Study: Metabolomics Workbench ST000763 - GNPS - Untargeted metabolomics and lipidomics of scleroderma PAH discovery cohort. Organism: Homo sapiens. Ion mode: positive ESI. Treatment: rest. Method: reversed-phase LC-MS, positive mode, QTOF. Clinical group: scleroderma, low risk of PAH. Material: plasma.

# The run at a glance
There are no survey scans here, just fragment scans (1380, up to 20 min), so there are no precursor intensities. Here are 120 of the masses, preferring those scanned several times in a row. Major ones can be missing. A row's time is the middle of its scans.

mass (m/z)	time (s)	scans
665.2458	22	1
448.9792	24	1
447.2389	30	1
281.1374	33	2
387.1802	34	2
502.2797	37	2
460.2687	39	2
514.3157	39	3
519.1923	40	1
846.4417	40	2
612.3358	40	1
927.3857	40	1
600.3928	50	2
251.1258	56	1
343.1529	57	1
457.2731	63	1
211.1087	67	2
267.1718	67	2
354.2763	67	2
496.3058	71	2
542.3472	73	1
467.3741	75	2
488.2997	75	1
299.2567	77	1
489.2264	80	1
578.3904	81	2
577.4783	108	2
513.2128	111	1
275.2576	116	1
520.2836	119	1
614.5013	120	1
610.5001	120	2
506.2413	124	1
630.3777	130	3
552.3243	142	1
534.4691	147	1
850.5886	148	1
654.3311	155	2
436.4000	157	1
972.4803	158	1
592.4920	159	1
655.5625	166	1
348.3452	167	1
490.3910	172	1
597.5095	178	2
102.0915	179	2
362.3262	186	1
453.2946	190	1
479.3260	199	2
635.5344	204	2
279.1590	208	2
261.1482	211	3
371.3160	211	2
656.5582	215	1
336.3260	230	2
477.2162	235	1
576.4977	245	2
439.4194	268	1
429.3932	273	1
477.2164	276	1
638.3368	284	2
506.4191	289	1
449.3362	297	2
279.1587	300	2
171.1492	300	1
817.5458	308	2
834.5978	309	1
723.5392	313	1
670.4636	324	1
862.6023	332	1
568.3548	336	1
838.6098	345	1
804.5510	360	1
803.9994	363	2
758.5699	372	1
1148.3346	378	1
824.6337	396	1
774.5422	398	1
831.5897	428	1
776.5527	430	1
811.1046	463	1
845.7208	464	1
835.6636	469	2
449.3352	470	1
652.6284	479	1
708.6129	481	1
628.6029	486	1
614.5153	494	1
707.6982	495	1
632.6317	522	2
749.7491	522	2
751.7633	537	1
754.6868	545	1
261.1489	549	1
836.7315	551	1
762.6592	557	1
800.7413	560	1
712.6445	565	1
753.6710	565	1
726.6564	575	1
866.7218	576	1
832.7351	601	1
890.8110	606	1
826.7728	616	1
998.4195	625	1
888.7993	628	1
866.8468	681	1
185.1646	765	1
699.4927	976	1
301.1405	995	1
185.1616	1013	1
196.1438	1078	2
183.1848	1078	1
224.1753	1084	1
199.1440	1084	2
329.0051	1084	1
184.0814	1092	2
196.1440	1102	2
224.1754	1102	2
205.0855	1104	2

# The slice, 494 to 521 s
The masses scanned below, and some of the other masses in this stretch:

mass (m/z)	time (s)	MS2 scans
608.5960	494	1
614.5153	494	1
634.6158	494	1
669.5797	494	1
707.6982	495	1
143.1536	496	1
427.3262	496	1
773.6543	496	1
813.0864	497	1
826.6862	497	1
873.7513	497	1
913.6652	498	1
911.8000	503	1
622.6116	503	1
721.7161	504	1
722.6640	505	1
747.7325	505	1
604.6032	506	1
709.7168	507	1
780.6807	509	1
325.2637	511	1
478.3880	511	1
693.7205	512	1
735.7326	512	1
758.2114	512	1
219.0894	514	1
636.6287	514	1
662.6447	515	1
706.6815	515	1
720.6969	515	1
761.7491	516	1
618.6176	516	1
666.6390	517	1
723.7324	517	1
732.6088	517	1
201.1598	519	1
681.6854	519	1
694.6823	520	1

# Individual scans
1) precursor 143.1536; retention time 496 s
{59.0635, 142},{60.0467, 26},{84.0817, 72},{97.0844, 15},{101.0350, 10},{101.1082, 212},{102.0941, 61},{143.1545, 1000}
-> C8H19N2+; most likely C8H18N2 as [M+H]+. No structure assigned.
Peak formulas, by exact mass: 143.1545 C8H19N2+ precursor; 101.1082 C5H13N2+; 84.0817 C5H10N+
Chance of each structure for C8H18N2 [M+H]+: 0.06 N,N'-di(propan-2-yl)ethene-1,2-diamine, CC(C)NC=CNC(C)C; 0.06 N,N'-di(propan-2-yl)ethanimidamide, CC(=NC(C)C)NC(C)C; 0.88 something else

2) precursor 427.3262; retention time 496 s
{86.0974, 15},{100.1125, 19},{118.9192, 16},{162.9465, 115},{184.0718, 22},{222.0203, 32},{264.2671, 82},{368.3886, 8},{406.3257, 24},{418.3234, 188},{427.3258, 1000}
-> By mass alone: 100.1125 C6H14N+, 86.0974 C5H12N+. No confident formula. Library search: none.

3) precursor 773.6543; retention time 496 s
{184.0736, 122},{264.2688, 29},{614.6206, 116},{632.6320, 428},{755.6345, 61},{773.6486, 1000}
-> Composition C44H90N2O6P+; not identified further. Class: Organic phosphoric acids and derivatives.
Peak formulas, by exact mass: 773.6486 C44H90N2O6P+ precursor; 632.6320 C42H82NO2+; 614.6206 C42H80NO+; 264.2688 C18H34N+; 184.0736 C5H15NO4P+

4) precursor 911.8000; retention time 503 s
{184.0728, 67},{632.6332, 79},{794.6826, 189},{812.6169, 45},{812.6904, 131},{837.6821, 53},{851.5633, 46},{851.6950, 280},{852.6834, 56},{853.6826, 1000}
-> Ion formula probably C54H107N2O8+. A better scan would help confirm this.

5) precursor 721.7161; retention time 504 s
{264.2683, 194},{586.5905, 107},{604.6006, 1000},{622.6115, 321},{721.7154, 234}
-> Formula candidates: C46H93N2O3+ 0.31. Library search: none.

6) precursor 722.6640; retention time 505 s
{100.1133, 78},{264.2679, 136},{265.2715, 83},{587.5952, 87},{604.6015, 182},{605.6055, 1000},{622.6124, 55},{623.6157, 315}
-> Ion formula probably C45H88NO5+.
Peak formulas, by exact mass: 623.6157 C44H79O+; 622.6124 C40H80NO3+; 605.6055 C44H77+; 604.6015 C40H78NO2+; 264.2679 C18H34N+

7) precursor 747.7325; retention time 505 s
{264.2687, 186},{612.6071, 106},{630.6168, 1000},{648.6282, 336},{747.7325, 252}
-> A weak lead: Cer 48:3;O2, C48H91NO3, [M+NH4]+.
Peak formulas, by exact mass: 747.7325 C48H95N2O3+ precursor; 648.6282 C42H82NO3+; 630.6168 C42H80NO2+; 264.2687 C18H34N+

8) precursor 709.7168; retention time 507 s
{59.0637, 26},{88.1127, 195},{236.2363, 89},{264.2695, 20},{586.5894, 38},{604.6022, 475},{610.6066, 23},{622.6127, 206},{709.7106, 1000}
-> By mass alone: 88.1127 C5H14N+. Formula candidates: C45H93N2O3+ 0.25. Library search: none.

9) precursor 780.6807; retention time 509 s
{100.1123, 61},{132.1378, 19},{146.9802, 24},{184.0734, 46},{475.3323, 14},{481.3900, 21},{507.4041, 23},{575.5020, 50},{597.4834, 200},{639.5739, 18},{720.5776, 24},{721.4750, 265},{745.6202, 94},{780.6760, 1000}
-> By mass alone: 132.1378 C7H18NO+, 100.1123 C6H14N+. No confident formula. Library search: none.

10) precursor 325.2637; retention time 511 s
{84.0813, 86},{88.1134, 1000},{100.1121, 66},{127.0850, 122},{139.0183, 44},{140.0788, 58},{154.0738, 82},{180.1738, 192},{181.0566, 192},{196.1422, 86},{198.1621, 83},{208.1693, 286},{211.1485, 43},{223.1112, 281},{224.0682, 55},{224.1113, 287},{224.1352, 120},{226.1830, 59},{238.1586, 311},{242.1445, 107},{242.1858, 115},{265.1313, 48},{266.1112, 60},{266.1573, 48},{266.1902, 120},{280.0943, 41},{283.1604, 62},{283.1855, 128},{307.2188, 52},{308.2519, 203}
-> Neutral losses: C3H9N to 266.1902. By mass alone: 100.1121 C6H14N+, 84.0813 C5H10N+. No confident formula. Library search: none.

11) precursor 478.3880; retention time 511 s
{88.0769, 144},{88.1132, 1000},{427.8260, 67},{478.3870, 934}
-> Ion formula probably C29H52NO4+.
Peak formulas, by exact mass: 478.3870 C29H52NO4+ precursor; 88.1132 C5H14N+

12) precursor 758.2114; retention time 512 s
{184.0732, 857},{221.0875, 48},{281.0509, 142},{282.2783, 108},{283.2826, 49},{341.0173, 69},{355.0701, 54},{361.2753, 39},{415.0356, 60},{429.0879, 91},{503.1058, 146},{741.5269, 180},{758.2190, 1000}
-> Formula candidates: C32H40NO20+ 0.37. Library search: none.

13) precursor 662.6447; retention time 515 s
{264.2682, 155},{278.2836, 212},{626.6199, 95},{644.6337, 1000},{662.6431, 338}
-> Composition C43H84NO3+; not identified further.
Peak formulas, by exact mass: 662.6431 C43H84NO3+ precursor; 644.6337 C43H82NO2+; 626.6199 C43H80NO+; 278.2836 C19H36N+; 264.2682 C18H34N+

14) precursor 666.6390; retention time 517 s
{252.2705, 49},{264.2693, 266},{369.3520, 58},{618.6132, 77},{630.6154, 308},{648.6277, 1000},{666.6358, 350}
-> Lipid Cer 42:1;O3 (C42H83NO4, [M+H]+); chains and positions are not fixed.
Peak formulas, by exact mass: 666.6358 C42H84NO4+ precursor; 648.6277 C42H82NO3+; 630.6154 C42H80NO2+; 264.2693 C18H34N+

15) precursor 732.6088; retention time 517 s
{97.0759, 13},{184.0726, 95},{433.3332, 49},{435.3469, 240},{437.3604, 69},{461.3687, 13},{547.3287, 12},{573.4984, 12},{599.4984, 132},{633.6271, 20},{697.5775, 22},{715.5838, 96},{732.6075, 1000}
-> Level 3: TG 42:4 | C45H78O6 | [M+NH4]+. Sum composition; the individual chains are not resolved.
Peak formulas, by exact mass: 732.6075 C45H82NO6+ precursor; 715.5838 C45H79O6+; 697.5775 C45H77O5+; 437.3604 C27H49O4+; 435.3469 C27H47O4+; 433.3332 C27H45O4+

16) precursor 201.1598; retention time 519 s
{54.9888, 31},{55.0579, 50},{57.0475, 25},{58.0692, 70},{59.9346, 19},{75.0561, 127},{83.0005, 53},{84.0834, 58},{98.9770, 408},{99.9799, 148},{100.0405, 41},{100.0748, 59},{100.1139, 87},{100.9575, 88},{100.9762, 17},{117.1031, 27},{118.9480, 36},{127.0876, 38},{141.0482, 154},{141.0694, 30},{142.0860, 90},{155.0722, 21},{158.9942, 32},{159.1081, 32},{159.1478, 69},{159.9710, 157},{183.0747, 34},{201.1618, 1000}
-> Neutral losses: C3H9N to 142.0860. By mass alone: 127.0876 C6H11N2O+, 117.1031 C5H13N2O+, 75.0561 C2H7N2O+. No confident formula. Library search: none.

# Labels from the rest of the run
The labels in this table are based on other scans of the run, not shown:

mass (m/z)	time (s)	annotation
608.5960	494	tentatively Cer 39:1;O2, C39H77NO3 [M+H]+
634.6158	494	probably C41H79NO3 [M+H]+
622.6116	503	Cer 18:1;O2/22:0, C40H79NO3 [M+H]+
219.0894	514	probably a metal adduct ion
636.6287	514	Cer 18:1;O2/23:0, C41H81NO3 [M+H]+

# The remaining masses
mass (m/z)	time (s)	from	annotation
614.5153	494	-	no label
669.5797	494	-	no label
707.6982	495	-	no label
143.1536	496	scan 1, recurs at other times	probably C8H18N2 [M+H]+ (perhaps background, or a peak's tail)
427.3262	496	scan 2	no label
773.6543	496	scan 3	C44H90N2O6P+
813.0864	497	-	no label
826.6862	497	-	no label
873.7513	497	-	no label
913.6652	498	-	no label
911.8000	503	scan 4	tentatively C54H107N2O8+
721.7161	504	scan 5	no label
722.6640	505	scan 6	tentatively C45H88NO5+
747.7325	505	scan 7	tentatively Cer 48:3;O2, C48H91NO3 [M+NH4]+
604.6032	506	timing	probably [M+H-H2O]+ of the molecule that gives 622.6116 (Cer 18:1;O2/22:0)
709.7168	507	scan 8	no label
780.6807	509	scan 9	no label
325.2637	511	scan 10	no label
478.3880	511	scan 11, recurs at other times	tentatively C29H52NO4+ (perhaps background, or a peak's tail)
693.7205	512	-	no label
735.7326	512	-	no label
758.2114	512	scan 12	no label
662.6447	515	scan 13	C43H84NO3+
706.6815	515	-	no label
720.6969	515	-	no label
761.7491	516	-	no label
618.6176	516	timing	probably [M+H-H2O]+ of the molecule that gives 636.6287 (Cer 18:1;O2/23:0)
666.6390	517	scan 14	Cer 42:1;O3, C42H83NO4 [M+H]+
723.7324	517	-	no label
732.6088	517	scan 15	TG 42:4, C45H78O6 [M+NH4]+
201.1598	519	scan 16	no label
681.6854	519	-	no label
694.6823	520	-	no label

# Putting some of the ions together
- At 503 s, 2 masses probably come from one molecule, Cer 18:1;O2/22:0 (C40H79NO3): 622.6116 [M+H]+ and 604.6032 [M+H-H2O]+.
- At 514 s, 2 masses probably come from one molecule, Cer 18:1;O2/23:0 (C41H81NO3): 636.6287 [M+H]+ and 618.6176 [M+H-H2O]+.